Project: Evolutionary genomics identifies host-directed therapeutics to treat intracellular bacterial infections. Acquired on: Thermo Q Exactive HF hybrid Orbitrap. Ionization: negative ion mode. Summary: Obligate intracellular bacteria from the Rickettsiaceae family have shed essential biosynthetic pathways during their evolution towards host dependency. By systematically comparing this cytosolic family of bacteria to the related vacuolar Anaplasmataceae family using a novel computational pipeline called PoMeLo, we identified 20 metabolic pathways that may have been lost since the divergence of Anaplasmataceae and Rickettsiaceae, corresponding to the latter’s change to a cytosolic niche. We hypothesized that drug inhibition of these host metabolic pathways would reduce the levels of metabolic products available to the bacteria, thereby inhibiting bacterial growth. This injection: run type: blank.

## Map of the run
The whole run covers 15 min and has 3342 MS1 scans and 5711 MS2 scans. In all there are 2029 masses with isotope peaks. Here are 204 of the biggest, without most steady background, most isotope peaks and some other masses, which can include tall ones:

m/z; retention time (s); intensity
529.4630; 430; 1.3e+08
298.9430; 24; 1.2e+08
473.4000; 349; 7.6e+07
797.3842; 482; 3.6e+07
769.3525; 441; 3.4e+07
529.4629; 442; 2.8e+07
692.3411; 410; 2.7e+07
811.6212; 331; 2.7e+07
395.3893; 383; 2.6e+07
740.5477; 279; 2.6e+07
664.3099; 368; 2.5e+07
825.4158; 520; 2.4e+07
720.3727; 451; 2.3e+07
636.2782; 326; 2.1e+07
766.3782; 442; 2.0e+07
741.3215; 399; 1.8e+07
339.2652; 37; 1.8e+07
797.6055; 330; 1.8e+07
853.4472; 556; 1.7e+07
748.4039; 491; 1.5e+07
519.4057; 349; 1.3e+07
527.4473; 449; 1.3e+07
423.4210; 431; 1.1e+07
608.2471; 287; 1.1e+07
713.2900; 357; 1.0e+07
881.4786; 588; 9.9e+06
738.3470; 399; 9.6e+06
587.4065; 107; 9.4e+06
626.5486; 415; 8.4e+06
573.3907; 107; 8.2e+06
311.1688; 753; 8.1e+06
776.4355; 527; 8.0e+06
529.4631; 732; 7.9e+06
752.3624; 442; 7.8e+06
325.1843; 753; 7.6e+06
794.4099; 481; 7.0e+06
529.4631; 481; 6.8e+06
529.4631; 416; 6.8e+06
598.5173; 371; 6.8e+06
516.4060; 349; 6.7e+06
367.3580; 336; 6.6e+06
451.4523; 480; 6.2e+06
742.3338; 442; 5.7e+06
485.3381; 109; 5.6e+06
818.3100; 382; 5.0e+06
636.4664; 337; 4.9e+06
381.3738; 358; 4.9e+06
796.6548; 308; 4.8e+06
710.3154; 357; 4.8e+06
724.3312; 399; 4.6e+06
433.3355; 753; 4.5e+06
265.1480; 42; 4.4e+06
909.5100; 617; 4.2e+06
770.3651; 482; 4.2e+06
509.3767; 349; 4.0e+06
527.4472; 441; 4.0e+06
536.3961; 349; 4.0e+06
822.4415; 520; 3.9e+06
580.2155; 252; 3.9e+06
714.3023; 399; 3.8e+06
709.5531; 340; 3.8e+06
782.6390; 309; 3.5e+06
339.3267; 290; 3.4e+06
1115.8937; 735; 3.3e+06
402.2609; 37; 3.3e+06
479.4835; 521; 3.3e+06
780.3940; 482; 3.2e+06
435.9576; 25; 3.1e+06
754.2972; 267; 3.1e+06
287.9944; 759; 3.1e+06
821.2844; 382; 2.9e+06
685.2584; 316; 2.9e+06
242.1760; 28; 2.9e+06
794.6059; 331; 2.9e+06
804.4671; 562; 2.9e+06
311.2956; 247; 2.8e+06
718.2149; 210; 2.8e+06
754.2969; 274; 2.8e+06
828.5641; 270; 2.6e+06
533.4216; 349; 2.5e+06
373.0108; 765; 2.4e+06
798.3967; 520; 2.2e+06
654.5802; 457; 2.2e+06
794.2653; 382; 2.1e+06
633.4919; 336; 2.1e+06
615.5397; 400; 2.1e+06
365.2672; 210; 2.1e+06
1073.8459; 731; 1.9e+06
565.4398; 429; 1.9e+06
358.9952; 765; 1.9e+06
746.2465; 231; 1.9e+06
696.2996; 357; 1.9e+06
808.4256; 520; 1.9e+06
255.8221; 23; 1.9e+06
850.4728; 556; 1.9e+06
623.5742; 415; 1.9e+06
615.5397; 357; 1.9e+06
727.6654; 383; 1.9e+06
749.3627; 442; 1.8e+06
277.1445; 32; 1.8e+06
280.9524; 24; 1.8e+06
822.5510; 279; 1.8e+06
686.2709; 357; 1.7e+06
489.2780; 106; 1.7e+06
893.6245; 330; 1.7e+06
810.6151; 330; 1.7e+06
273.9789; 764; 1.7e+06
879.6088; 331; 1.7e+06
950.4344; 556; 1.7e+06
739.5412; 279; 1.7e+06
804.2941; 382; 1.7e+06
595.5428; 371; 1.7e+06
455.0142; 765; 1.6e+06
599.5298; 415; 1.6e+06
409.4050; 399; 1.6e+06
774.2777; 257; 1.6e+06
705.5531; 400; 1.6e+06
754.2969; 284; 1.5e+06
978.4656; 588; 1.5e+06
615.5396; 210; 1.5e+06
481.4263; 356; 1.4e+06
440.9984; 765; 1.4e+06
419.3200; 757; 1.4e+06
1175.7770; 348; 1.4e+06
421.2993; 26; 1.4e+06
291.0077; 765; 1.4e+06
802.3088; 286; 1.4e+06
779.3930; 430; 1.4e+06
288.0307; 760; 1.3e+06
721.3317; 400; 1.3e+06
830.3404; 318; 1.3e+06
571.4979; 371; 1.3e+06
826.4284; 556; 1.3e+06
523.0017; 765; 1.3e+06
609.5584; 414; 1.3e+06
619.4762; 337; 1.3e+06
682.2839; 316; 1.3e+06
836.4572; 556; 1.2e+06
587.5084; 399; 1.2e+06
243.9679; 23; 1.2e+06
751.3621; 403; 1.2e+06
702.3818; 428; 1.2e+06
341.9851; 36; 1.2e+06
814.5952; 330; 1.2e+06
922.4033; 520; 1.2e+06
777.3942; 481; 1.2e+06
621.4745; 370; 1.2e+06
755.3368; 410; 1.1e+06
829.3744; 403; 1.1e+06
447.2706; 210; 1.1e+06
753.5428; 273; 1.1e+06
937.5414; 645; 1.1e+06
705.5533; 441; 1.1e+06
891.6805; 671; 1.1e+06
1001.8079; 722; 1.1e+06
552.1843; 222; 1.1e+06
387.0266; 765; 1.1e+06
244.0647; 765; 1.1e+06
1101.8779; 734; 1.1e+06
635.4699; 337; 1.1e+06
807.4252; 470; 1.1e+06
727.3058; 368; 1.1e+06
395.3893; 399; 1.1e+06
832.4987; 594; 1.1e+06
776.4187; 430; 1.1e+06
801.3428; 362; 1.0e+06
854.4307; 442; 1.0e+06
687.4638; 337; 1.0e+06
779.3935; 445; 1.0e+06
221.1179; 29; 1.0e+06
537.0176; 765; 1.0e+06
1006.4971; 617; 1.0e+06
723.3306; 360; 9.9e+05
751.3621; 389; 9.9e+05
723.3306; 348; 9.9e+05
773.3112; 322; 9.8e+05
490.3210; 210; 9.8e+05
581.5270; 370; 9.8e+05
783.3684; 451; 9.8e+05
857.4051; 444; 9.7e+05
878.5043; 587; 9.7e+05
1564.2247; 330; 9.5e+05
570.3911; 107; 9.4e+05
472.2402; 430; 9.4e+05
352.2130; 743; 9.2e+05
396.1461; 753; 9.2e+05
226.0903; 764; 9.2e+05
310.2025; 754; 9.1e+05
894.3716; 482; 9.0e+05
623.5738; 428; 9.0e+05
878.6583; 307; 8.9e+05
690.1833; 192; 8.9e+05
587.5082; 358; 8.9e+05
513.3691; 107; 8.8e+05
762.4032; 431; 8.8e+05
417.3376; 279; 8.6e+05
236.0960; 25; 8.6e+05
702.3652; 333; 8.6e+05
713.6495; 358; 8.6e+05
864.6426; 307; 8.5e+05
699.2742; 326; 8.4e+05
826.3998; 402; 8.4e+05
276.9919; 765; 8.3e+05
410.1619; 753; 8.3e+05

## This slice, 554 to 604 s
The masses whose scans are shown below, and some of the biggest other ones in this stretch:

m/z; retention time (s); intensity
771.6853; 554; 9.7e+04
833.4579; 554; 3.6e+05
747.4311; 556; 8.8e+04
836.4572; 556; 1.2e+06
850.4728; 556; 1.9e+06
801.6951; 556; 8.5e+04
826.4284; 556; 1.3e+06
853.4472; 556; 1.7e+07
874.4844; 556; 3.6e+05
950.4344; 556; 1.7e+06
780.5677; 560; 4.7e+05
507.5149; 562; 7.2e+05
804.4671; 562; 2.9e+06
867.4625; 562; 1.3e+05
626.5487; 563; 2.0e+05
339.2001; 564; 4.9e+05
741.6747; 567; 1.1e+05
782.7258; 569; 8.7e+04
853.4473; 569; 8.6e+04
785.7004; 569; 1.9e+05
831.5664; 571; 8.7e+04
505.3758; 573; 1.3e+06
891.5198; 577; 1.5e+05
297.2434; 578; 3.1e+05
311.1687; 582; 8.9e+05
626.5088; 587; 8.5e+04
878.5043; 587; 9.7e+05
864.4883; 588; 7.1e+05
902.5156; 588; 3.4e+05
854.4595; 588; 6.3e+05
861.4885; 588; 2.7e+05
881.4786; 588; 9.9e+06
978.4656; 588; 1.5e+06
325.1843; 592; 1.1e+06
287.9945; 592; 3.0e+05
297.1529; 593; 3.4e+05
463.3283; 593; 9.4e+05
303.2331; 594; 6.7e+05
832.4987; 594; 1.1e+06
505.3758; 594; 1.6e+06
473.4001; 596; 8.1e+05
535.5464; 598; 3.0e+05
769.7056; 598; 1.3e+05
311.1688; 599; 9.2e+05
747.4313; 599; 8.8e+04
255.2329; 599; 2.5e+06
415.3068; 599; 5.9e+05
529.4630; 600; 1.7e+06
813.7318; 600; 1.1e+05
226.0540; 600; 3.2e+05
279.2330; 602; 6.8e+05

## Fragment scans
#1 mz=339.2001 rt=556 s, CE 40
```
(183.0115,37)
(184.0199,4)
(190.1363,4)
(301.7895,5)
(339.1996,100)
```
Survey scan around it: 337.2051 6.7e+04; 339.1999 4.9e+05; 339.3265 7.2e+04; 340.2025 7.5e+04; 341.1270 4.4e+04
Ion C19H31O3S-, likely [M-H]- of C19H32O3S; structure open. Confidence 0.87. Class: Benzene and substituted derivatives. A better scan would help confirm this.
Peak assignments:
- m/z 183.0115 C8H7O3S-
- m/z 184.0199 C8H8O3S-•
- m/z 339.1996 C19H31O3S- (precursor)

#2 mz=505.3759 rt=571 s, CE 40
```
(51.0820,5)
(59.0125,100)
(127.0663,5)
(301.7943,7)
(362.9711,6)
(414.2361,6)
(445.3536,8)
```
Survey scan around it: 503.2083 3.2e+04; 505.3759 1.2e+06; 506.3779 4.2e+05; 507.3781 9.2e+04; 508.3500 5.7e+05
Candidate ion formulas, none certain: C28H49N4O4-, score 0.26.

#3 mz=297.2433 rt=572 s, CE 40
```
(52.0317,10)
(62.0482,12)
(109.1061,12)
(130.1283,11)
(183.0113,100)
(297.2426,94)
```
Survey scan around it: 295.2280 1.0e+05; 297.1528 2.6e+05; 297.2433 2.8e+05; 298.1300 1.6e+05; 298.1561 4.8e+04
Best ion formula, uncertain: C18H33O3-.

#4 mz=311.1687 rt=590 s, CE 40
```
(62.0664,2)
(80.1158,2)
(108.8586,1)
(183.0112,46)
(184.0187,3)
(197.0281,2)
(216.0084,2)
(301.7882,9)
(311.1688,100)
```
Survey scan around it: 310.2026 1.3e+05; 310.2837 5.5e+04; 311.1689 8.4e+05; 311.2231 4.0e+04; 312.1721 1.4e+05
Best ion formula, uncertain: C17H27O3S-. A better scan would help confirm this. Confidence 0.70.
Structure candidates for C17H28O3S [M-H]-, most likely first:
- 4-undecan-3-ylbenzenesulfonic acid, CCCCCCCCC(CC)c1ccc(S(=O)(=O)O)cc1 (0.11)
- C11-LAS, CCCCCCC(CCCC)c1ccc(S(=O)(=O)O)cc1 (0.07)
- something else (0.82)
Peak assignments:
- m/z 183.0112 C8H7O3S-
- m/z 197.0281 C9H9O3S-
- m/z 311.1688 C17H27O3S- (precursor)

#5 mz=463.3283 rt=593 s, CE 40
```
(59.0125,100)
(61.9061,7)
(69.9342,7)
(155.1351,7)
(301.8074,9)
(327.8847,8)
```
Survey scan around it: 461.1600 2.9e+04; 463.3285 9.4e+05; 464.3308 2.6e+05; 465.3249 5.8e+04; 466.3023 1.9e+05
Best ion formula, uncertain: C24H47O8-. A better scan would help confirm this.

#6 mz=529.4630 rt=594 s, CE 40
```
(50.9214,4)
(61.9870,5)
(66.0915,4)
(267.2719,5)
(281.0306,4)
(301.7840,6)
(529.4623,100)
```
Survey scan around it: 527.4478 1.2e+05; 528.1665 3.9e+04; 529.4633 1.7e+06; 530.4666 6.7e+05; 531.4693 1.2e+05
Best ion formula, uncertain: C35H61O3-. A better scan would help confirm this.

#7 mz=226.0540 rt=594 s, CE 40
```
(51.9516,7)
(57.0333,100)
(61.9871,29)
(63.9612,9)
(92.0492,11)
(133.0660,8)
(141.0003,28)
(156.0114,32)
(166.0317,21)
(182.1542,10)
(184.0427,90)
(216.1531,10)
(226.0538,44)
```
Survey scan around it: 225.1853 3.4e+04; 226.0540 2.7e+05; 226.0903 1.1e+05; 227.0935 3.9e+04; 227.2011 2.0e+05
Best ion formula, uncertain: C10H12NO3S-. The call may need more than this one scan.

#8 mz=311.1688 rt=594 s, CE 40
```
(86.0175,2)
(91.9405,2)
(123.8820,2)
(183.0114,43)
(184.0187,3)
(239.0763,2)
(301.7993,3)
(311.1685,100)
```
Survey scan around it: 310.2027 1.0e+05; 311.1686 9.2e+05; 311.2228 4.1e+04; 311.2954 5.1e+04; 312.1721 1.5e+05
Best ion formula, uncertain: C17H27O3S-. A better scan would help confirm this. Confidence 0.70.
Structure candidates for C17H28O3S [M-H]-, most likely first:
- 4-undecan-3-ylbenzenesulfonic acid, CCCCCCCCC(CC)c1ccc(S(=O)(=O)O)cc1 (0.17)
- C11-LAS, CCCCCCC(CCCC)c1ccc(S(=O)(=O)O)cc1 (0.11)
- 4-undecylbenzenesulfonic acid, CCCCCCCCCCCc1ccc(S(=O)(=O)O)cc1 (0.05)
- something else (0.67)
Peak assignments:
- m/z 183.0114 C8H7O3S-
- m/z 311.1685 C17H27O3S- (precursor)

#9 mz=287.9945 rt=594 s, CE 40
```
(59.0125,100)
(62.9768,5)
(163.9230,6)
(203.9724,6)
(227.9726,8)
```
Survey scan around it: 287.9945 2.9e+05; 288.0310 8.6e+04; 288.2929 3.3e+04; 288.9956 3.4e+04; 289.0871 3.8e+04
Candidate ion formulas, none certain: C8H8N3O5P2-, score 0.17.

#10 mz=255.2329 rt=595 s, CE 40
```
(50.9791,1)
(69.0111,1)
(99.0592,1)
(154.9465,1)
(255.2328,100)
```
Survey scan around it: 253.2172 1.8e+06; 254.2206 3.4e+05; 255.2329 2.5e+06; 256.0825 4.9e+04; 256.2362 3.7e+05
Best ion formula, uncertain: C16H31O2-.

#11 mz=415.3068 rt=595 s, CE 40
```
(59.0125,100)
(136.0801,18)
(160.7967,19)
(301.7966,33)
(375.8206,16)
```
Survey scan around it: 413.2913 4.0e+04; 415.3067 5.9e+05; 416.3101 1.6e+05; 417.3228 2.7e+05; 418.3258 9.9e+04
Best ion formula, uncertain: C23H43O6-.

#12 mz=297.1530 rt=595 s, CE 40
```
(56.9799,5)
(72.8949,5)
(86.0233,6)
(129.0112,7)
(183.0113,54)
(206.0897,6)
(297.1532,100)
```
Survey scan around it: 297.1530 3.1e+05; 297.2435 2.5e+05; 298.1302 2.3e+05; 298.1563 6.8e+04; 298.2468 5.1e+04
Best ion formula, uncertain: C16H25O3S-. Confidence 0.52.
Structure candidates for C16H26O3S [M-H]-, most likely first:
- 4-decan-3-ylbenzenesulfonic acid, CCCCCCCC(CC)c1ccc(S(=O)(=O)O)cc1 (0.16)
- something else (0.84)
Peak assignments:
- m/z 56.9799 C2HS-
- m/z 183.0113 C8H7O3S-
- m/z 297.1532 C16H25O3S- (precursor)

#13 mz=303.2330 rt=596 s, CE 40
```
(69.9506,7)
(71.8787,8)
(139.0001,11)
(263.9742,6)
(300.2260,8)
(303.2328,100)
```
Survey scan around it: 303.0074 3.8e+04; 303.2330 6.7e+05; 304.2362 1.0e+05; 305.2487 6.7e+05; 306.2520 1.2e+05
Best ion formula, uncertain: C20H31O2-. A better scan would help confirm this.

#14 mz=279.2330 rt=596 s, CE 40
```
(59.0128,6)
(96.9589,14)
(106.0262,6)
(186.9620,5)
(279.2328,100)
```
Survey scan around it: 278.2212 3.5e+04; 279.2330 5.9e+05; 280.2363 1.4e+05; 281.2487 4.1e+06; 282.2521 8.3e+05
Best ion formula, uncertain: C18H31O2-.

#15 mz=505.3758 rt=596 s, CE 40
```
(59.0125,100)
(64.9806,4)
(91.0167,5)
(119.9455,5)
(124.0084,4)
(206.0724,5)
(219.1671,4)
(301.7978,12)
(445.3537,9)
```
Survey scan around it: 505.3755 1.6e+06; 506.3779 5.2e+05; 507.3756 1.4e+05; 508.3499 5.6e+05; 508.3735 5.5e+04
Candidate ion formulas, none certain: C28H49N4O4-, score 0.11.

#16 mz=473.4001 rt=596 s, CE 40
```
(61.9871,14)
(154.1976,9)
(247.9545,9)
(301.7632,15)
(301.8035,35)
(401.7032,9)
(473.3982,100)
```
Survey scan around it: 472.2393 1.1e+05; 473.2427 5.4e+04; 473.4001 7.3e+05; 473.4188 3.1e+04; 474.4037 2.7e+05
Best ion formula, uncertain: C31H53O3-. A better scan would help confirm this.

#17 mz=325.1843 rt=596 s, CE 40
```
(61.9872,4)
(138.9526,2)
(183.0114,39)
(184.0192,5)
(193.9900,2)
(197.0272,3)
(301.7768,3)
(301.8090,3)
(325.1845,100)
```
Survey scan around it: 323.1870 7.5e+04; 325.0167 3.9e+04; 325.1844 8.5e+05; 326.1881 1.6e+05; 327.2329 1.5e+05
Tentatively 4-dodecan-6-ylbenzenesulfonic acid, CCCCCCC(CCCCC)c1ccc(S(=O)(=O)O)cc1 or a related isomer (C18H30O3S, [M-H]-). Confidence 0.51. Class: Benzene and substituted derivatives.
Peak assignments:
- m/z 183.0114 C8H7O3S-
- m/z 184.0192 C8H8O3S-•
- m/z 197.0272 C9H9O3S-
- m/z 325.1845 C18H29O3S- (precursor)

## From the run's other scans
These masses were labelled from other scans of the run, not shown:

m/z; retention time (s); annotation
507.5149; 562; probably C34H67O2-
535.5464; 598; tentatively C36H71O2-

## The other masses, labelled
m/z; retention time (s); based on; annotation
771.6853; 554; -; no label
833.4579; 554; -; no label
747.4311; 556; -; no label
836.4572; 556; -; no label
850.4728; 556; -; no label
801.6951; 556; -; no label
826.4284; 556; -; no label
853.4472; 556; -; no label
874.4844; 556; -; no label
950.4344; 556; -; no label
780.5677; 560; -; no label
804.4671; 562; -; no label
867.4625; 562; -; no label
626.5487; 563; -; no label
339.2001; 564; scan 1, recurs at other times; probably C19H32O3S [M-H]- (perhaps background, or a peak's tail)
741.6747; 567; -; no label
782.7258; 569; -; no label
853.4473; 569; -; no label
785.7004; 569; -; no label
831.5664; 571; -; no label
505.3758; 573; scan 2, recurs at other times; no label (perhaps background, or a peak's tail)
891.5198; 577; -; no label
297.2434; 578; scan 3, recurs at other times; tentatively C18H33O3- (perhaps background, or a peak's tail)
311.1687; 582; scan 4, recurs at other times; tentatively C17H27O3S- (perhaps background, or a peak's tail)
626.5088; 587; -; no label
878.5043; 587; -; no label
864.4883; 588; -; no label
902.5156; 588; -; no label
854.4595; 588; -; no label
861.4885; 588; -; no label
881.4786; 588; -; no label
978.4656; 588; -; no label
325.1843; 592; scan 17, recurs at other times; tentatively 4-dodecan-6-ylbenzenesulfonic acid or an isomer, C18H30O3S [M-H]-, usually a lab contaminant (perhaps background, or a peak's tail)
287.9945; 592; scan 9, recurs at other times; no label (perhaps background, or a peak's tail)
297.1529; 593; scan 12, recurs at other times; tentatively C16H25O3S- (perhaps background, or a peak's tail)
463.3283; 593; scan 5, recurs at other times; tentatively C24H47O8- (perhaps background, or a peak's tail)
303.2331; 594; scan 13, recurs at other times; tentatively C20H31O2- (perhaps background, or a peak's tail)
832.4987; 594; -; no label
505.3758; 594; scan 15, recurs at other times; no label (perhaps background, or a peak's tail)
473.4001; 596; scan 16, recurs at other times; tentatively C31H53O3- (perhaps background, or a peak's tail)
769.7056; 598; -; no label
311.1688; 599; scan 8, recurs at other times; tentatively C17H27O3S- (perhaps background, or a peak's tail)
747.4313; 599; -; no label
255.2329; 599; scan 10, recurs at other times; tentatively C16H31O2- (perhaps background, or a peak's tail)
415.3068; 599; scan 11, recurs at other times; tentatively C23H43O6- (perhaps background, or a peak's tail)
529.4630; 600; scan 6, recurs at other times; tentatively C35H61O3- (perhaps background, or a peak's tail)
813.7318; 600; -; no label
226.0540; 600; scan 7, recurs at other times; tentatively C10H12NO3S- (perhaps background, or a peak's tail)
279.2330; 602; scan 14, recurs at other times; tentatively C18H31O2- (perhaps background, or a peak's tail)